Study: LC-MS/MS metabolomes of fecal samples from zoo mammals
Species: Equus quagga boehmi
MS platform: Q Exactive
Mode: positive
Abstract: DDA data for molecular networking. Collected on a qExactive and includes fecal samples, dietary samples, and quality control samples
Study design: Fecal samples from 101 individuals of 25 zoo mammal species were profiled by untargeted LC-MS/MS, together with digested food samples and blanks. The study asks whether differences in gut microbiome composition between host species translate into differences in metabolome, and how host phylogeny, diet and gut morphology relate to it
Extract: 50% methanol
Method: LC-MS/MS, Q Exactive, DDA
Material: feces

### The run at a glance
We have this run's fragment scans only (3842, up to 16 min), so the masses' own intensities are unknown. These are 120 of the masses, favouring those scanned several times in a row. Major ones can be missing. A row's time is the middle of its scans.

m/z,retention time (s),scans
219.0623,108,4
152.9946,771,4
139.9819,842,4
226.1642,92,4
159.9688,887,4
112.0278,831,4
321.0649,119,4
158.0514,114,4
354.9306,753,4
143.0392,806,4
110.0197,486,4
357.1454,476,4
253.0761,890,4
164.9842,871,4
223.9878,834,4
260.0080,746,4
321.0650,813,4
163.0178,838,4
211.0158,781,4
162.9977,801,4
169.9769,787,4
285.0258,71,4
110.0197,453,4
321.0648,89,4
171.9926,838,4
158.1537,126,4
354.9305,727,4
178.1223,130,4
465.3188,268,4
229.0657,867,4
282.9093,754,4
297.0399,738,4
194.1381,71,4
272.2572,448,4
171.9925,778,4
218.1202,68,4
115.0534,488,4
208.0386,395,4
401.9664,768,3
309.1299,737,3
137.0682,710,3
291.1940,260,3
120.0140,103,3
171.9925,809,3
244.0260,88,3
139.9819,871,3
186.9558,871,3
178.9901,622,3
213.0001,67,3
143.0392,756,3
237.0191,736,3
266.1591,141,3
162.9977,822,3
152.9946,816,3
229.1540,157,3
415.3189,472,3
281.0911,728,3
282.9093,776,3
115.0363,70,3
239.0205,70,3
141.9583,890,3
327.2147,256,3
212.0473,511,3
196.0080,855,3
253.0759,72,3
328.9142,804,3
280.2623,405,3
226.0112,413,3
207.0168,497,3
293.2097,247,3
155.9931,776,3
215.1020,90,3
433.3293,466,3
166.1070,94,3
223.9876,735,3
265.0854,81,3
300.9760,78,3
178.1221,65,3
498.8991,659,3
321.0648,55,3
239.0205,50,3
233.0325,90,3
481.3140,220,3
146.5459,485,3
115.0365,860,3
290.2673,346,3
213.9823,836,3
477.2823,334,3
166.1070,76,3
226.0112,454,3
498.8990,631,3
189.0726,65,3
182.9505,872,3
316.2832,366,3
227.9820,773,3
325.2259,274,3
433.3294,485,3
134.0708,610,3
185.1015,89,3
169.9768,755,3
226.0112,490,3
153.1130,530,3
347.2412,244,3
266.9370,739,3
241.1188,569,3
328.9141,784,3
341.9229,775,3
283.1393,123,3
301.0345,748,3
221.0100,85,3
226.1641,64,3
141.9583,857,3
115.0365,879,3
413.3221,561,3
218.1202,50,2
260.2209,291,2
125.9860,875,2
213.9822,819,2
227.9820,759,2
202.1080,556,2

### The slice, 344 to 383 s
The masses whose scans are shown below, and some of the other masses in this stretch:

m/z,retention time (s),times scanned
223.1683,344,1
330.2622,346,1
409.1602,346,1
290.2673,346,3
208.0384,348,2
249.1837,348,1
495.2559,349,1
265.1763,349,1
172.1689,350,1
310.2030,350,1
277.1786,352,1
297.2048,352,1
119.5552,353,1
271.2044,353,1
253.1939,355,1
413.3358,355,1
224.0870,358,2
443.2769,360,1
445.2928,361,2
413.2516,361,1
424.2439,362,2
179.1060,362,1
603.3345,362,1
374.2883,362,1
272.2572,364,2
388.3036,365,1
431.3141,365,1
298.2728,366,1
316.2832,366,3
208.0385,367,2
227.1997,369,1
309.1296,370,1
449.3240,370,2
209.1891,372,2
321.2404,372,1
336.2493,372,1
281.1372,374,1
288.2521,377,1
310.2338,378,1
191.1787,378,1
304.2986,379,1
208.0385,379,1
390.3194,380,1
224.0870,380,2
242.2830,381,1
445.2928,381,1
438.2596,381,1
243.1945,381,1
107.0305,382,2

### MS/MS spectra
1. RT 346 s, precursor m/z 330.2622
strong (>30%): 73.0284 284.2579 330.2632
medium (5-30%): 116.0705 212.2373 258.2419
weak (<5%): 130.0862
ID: Ion formula C18H36NO4+; adduct and structure open. (p = 0.96). Class: Carboxylic acids and derivatives.
Peaks: 73.0284 C3H5O2+; 116.0705 C5H10NO2+; 212.2373 C14H30N+ loss of C4H6O4; 258.2419 C15H32NO2+ loss of C3H4O2; 284.2579 C17H34NO2+ loss of CH2O2; 330.2632 C18H36NO4+ precursor

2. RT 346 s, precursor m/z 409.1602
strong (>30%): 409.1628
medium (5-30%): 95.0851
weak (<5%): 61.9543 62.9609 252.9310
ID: Ion formula C22H26NaO6+; adduct and structure open. Another ion of the same compound would help confirm this.

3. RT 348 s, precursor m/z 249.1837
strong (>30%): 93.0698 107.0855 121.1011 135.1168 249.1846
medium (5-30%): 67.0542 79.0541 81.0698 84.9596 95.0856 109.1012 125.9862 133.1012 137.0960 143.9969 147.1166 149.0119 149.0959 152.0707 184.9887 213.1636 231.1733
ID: Ion formula C16H25O2+; adduct and structure open. (p = 1.00).
Peaks: 67.0542 C5H7+ loss of C11H18O2; 79.0541 C6H7+ loss of C10H18O2; 81.0698 C6H9+ loss of C10H16O2; 93.0698 C7H9+ loss of C9H16O2; 95.0856 C7H11+ loss of C9H14O2; 107.0855 C8H11+ loss of C8H14O2; 109.1012 C8H13+ loss of C8H12O2; 121.1011 C9H13+ loss of C7H12O2; 133.1012 C10H13+ loss of C6H12O2; 135.1168 C10H15+ loss of C6H10O2; 137.0960 C9H13O+ loss of C7H12O; 147.1166 C11H15+ loss of C5H10O2; 149.0959 C10H13O+ loss of C6H12O; 213.1636 C16H21+ loss of 2 H2O; 231.1733 C16H23O+ loss of H2O; 249.1846 C16H25O2+ precursor

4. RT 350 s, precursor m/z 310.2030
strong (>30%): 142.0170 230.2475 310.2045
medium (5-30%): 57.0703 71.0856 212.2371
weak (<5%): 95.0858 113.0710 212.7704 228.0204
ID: Likely formula C14H31NO4S ([M+H]+, ion C14H32NO4S+). (p = 0.93). Class: Organic sulfuric acids and derivatives.
Peaks: 57.0703 C4H9+; 71.0856 C5H11+; 142.0170 C2H8NO4S+ loss of C12H24; 212.2371 C14H30N+ loss of H2O4S; 230.2475 C14H32NO+ loss of SO3; 310.2045 C14H32NO4S+ precursor

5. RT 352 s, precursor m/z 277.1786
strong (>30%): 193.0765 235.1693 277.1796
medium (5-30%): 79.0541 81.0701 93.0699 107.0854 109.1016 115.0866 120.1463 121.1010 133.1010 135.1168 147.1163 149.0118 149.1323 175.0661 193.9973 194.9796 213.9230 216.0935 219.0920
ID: Ion formula C17H25O3+; adduct and structure open. (p = 0.93).
Peaks: 79.0541 C6H7+ loss of C11H18O3; 81.0701 C6H9+ loss of C11H16O3; 93.0699 C7H9+ loss of C10H16O3; 107.0854 C8H11+ loss of C9H14O3; 109.1016 C8H13+ loss of C9H12O3; 121.1010 C9H13+ loss of C8H12O3; 133.1010 C10H13+ loss of C7H12O3; 135.1168 C10H15+ loss of C7H10O3; 147.1163 C11H15+ loss of C6H10O3; 149.1323 C11H17+ loss of C6H8O3; 235.1693 C15H23O2+ loss of C2H2O; 277.1796 C17H25O3+ precursor
Structure candidates for C17H24O3 [M+H]+, most likely first: CC(=O)OC=C(C)C1C(=O)CCC2=CCCC(C)C21C: 11%; CC(=O)OC=CC(C=O)=CCC1C(C)=CCCC1(C)C: 8%; CC(=O)OC=C1C(C=O)=CCC2C(C)(C)CCCC12C: 7%; C=C(COC(C)=O)C1CCC(C)C2CC(=O)C(C)=C2C1: 6%; other: 68%

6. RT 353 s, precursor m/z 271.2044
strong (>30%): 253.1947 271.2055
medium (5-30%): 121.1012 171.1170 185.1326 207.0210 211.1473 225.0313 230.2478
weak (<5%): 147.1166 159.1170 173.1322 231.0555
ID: Ion formula C19H27O+; adduct and structure open. May be an in-source fragment. (p = 1.00).
Peaks: 121.1012 C9H13+ loss of C10H14O; 147.1166 C11H15+ loss of C8H12O; 159.1170 C12H15+ loss of C7H12O; 171.1170 C13H15+ loss of C6H12O; 173.1322 C13H17+ loss of C6H10O; 185.1326 C14H17+ loss of C5H10O; 211.1473 C16H19+ loss of C3H8O; 253.1947 C19H25+ loss of H2O; 271.2055 C19H27O+ precursor

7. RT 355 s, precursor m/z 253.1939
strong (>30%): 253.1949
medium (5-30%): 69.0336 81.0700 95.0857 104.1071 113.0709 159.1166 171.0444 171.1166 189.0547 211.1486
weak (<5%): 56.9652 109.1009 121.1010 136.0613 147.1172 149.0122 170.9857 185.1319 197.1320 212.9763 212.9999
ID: Ion formula C19H25+; adduct and structure open. This scan alone may not settle the call.

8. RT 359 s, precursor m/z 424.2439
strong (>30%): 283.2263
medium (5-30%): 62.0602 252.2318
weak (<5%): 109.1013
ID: lysophosphatidylethanolamine; LPE 14:1; C19H38NO7P; [M+H]+. The chain is known only by its carbons and double bonds.
Peaks: 62.0602 C2H8NO+; 252.2318 C16H30NO+ loss of C3H9O6P; 283.2263 C17H31O3+ loss of C2H8NO4P

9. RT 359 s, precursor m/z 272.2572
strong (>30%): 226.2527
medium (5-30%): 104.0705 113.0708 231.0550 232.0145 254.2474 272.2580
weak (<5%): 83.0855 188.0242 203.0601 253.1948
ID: Likely formula C16H33NO2 ([M+H]+, ion C16H34NO2+). (p = 0.97).
Peaks: 104.0705 C4H10NO2+ loss of C12H24; 226.2527 C15H32N+ loss of CH2O2; 254.2474 C16H32NO+ loss of H2O; 272.2580 C16H34NO2+ precursor

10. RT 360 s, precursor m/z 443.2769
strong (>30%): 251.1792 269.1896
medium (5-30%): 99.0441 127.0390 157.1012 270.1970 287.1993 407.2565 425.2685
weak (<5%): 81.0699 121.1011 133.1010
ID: Ion formula C27H39O5+; adduct and structure open. (p = 1.00).
Peaks: 81.0699 C6H9+; 99.0441 C5H7O2+; 121.1011 C9H13+; 127.0390 C6H7O3+; 133.1010 C10H13+; 157.1012 C12H13+; 251.1792 C19H23+ loss of C8H16O5; 269.1896 C19H25O+ loss of C8H14O4; 287.1993 C19H27O2+ loss of C8H12O3; 407.2565 C27H35O3+ loss of 2 H2O; 425.2685 C27H37O4+ loss of H2O

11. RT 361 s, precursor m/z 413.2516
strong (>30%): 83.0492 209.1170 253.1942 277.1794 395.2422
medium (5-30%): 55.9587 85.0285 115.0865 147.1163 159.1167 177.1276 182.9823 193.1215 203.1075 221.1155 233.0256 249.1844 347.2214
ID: Ion formula C22H37O7+; adduct and structure open. (p = 0.99).
Peaks: 83.0492 C5H7O+; 85.0285 C4H5O2+; 147.1163 C11H15+; 159.1167 C12H15+; 177.1276 C12H17O+; 193.1215 C12H17O2+; 203.1075 C13H15O2+; 209.1170 C12H17O3+; 249.1844 C16H25O2+ loss of C6H12O5; 253.1942 C19H25+; 277.1794 C17H25O3+ loss of C5H12O4; 347.2214 C21H31O4+; 395.2422 C22H35O6+ loss of H2O

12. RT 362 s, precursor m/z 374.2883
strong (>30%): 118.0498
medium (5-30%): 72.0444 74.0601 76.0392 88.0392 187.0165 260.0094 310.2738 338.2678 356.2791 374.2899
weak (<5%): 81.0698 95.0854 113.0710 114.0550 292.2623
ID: Likely formula C20H39NO5 ([M+H]+, ion C20H40NO5+). (p = 0.87).
Peaks: 72.0444 C3H6NO+; 74.0601 C3H8NO+; 76.0392 C2H6NO2+; 81.0698 C6H9+; 88.0392 C3H6NO2+; 95.0854 C7H11+; 114.0550 C5H8NO2+; 118.0498 C4H8NO3+; 292.2623 C19H34NO+; 310.2738 C19H36NO2+ loss of CH2O2 + H2O; 338.2678 C20H36NO3+ loss of 2 H2O; 356.2791 C20H38NO4+ loss of H2O; 374.2899 C20H40NO5+ precursor

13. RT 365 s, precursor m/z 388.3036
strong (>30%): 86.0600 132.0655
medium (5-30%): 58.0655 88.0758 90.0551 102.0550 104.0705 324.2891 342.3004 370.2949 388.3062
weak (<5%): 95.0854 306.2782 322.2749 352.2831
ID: Likely formula C21H41NO5 ([M+H]+, ion C21H42NO5+). (p = 0.84).
Peaks: 58.0655 C3H8N+; 86.0600 C4H8NO+; 88.0758 C4H10NO+; 90.0551 C3H8NO2+; 102.0550 C4H8NO2+; 104.0705 C4H10NO2+; 132.0655 C5H10NO3+; 324.2891 C20H38NO2+ loss of CH2O2 + H2O; 342.3004 C20H40NO3+ loss of CH2O2; 370.2949 C21H40NO4+ loss of H2O; 388.3062 C21H42NO5+ precursor

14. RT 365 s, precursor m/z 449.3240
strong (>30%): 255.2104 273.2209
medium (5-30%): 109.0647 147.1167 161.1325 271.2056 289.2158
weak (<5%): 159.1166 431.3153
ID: Ion formula C27H45O5+; adduct and structure open. (p = 0.99).
Peaks: 109.0647 C7H9O+; 147.1167 C11H15+; 161.1325 C12H17+; 255.2104 C19H27+ loss of C8H18O5; 271.2056 C19H27O+ loss of C8H18O4; 273.2209 C19H29O+ loss of C8H16O4; 289.2158 C19H29O2+ loss of C8H16O3; 431.3153 C27H43O4+ loss of H2O

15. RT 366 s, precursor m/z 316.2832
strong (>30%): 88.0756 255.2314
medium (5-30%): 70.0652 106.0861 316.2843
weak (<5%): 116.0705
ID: Likely formula C18H37NO3 ([M+H]+, ion C18H38NO3+). (p = 0.97). Class: Fatty Acyls.
Peaks: 70.0652 C4H8N+; 88.0756 C4H10NO+; 106.0861 C4H12NO2+; 255.2314 C16H31O2+ loss of C2H7NO; 316.2843 C18H38NO3+ precursor
Structure candidates for C18H37NO3 [M+H]+, most likely first: N,N-bis(2-hydroxyethyl)tetradecanamide, CCCCCCCCCCCCCC(=O)N(CCO)CCO: 51%; other: 49%

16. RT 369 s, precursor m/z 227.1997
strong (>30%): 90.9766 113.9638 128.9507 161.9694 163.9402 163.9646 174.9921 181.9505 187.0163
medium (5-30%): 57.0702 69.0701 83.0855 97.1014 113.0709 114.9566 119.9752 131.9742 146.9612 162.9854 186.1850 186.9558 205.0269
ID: Likely formula C14H26O2 ([M+H]+, ion C14H27O2+). Some main peaks are unassigned, so the spectrum may be mixed.

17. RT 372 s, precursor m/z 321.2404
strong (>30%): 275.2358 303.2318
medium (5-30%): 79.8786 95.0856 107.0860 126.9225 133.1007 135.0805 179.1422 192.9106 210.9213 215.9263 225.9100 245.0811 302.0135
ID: Likely formula C20H32O3 ([M+H]+, ion C20H33O3+). (p = 0.89).
Peaks: 95.0856 C7H11+; 107.0860 C8H11+; 133.1007 C10H13+ loss of C10H20O3; 135.0805 C9H11O+ loss of C11H22O2; 179.1422 C12H19O+ loss of C8H14O2; 275.2358 C19H31O+ loss of CH2O2; 303.2318 C20H31O2+ loss of H2O
Structure candidates for C20H32O3 [M+H]+, most likely first: 6-Oxocativic acid, CC1=CC(=O)C2C(C)(C)CCCC2(C)C1CCC(C)CC(=O)O: 16%; 12,15-Epoxy-13,14-dimethyloctadeca-12,14,16-trienoic acid, CC=Cc1oc(CCCCCCCCCCC(=O)O)c(C)c1C: 8%; other: 76%

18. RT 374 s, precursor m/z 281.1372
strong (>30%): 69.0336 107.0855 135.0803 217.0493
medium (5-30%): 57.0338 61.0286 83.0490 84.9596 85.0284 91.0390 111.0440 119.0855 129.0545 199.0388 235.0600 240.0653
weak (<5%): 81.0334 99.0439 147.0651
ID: Ion formula C15H21O5+; adduct and structure open. (p = 0.99).
Peaks: 57.0338 C3H5O+; 61.0286 C2H5O2+; 69.0336 C4H5O+; 81.0334 C5H5O+; 83.0490 C5H7O+ loss of C10H14O4; 85.0284 C4H5O2+ loss of C11H16O3; 91.0390 C3H7O3+ loss of C12H14O2; 107.0855 C8H11+ loss of C7H10O5; 111.0440 C6H7O2+ loss of C9H14O3; 119.0855 C9H11+ loss of C6H10O5; 129.0545 C6H9O3+ loss of C9H12O2; 135.0803 C9H11O+ loss of C6H10O4; 147.0651 C6H11O4+ loss of C9H10O

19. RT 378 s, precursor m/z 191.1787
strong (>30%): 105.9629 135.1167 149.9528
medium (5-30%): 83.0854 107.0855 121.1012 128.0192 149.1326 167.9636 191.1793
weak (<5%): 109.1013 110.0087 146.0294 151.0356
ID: Ion formula probably C14H23+. Some main peaks are unassigned, so the spectrum may be mixed.

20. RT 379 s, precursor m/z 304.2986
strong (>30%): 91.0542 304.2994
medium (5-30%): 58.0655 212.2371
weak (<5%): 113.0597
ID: [M]+ of C21H38N: Benzododecinium, CCCCCCCCCCCC[N+](C)(C)Cc1ccccc1, or an isomer much like it. (p = 0.97).
Peaks: 58.0655 C3H8N+; 91.0542 C7H7+; 212.2371 C14H30N+ loss of C7H8; 304.2994 C21H38N+ precursor

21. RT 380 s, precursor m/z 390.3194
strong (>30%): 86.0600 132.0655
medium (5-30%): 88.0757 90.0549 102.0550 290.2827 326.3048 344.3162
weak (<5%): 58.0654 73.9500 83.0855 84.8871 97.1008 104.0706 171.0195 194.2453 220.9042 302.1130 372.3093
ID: Likely formula C21H43NO5 ([M+H]+, ion C21H44NO5+). (p = 0.96).
Peaks: 83.0855 C6H11+; 86.0600 C4H8NO+; 88.0757 C4H10NO+; 90.0549 C3H8NO2+; 97.1008 C7H13+; 102.0550 C4H8NO2+; 104.0706 C4H10NO2+; 132.0655 C5H10NO3+; 326.3048 C20H40NO2+ loss of CH2O2 + H2O; 344.3162 C20H42NO3+ loss of CH2O2; 372.3093 C21H42NO4+ loss of H2O
Structure candidates for C21H43NO5 [M+H]+, most likely first: CCCCCCCCCCCCCCC(O)C(O)C(CO)NC(C)C(=O)O (in silico): 18%; other: 82%

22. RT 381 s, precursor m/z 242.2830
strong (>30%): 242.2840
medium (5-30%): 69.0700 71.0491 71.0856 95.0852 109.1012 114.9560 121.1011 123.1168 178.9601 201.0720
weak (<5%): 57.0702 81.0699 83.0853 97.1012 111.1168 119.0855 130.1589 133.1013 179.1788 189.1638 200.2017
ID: Ion formula probably C16H36N+.

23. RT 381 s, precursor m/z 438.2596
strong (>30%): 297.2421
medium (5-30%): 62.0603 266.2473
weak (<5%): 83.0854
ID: LPE 15:1, C20H40NO7P, [M+H]+; lysophosphatidylethanolamine by its class-specific fragments. The chain is known only by its carbons and double bonds.
Peaks: 62.0603 C2H8NO+; 266.2473 C17H32NO+ loss of C3H9O6P; 297.2421 C18H33O3+ loss of C2H8NO4P

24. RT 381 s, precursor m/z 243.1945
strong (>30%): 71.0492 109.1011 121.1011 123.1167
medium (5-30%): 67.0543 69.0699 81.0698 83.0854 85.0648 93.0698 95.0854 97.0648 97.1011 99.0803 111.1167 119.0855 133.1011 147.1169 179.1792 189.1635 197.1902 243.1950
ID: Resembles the [M+H]+ spectrum of FA 18:2;O (m/z 297.2424); the precursor differs by -C4H6. Ion C14H27O3+, neutral C14H26O3. The formula is firmer than the structure.
Peaks: 67.0543 C5H7+ loss of C9H20O3; 69.0699 C5H9+ loss of C9H18O3; 71.0492 C4H7O+ loss of C10H20O2; 81.0698 C6H9+ loss of C8H18O3; 83.0854 C6H11+ loss of C8H16O3; 85.0648 C5H9O+ loss of C9H18O2; 93.0698 C7H9+; 95.0854 C7H11+ loss of C7H16O3; 97.0648 C6H9O+ loss of C8H18O2; 97.1011 C7H13+ loss of C7H14O3; 99.0803 C6H11O+ loss of C8H16O2; 109.1011 C8H13+ loss of C6H14O3; 111.1167 C8H15+ loss of C6H12O3; 119.0855 C9H11+; 121.1011 C9H13+; 123.1167 C9H15+ loss of C5H12O3; 133.1011 C10H13+; 147.1169 C11H15+; 189.1635 C14H21+ loss of 3 H2O; 243.1950 C14H27O3+ precursor

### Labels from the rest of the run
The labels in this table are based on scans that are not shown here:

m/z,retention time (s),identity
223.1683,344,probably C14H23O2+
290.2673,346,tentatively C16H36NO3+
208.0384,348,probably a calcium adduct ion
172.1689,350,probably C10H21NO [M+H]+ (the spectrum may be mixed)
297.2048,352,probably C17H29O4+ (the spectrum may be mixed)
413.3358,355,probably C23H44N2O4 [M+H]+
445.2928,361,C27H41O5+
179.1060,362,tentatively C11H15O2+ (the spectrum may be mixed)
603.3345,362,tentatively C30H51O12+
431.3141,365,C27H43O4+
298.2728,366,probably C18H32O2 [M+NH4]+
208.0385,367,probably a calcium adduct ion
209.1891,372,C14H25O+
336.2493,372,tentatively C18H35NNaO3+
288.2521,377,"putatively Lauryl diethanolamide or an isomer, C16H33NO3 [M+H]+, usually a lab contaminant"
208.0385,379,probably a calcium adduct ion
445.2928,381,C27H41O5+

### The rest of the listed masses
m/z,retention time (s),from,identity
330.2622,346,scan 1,C18H36NO4+
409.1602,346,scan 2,probably C22H26NaO6+
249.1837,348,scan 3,C16H25O2+
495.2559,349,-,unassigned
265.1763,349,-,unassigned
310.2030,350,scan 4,probably C14H31NO4S [M+H]+
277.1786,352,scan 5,C17H25O3+
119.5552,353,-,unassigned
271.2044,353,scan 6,C19H27O+
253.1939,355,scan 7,probably C19H25+
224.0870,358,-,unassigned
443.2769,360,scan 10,C27H39O5+
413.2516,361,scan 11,C22H37O7+
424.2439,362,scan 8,"LPE 14:1, C19H38NO7P [M+H]+"
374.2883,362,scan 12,probably C20H39NO5 [M+H]+
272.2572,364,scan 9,probably C16H33NO2 [M+H]+
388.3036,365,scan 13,probably C21H41NO5 [M+H]+
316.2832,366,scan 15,probably C18H37NO3 [M+H]+
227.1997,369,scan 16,probably C14H26O2 [M+H]+ (the spectrum may be mixed)
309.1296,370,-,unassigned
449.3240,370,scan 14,C27H45O5+
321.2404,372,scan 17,probably C20H32O3 [M+H]+
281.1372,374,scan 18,C15H21O5+
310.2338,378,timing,"probably [M+Na]+ of the molecule that gives 288.2521 (putatively Lauryl diethanolamide or an isomer), usually a lab contaminant"
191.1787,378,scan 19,tentatively C14H23+ (the spectrum may be mixed)
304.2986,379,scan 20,"Benzododecinium or an isomer, C21H38N [M]+, usually a lab contaminant"
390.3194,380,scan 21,probably C21H43NO5 [M+H]+
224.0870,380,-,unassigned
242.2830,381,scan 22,tentatively C16H36N+
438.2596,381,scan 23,"LPE 15:1, C20H40NO7P [M+H]+"
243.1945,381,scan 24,probably C14H26O3 [M+H]+
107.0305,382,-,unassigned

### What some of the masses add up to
- At 377 s, 2 masses probably come from one molecule, putatively Lauryl diethanolamide or an isomer (C16H33NO3), usually a lab contaminant: 288.2521 [M+H]+ and 310.2338 [M+Na]+.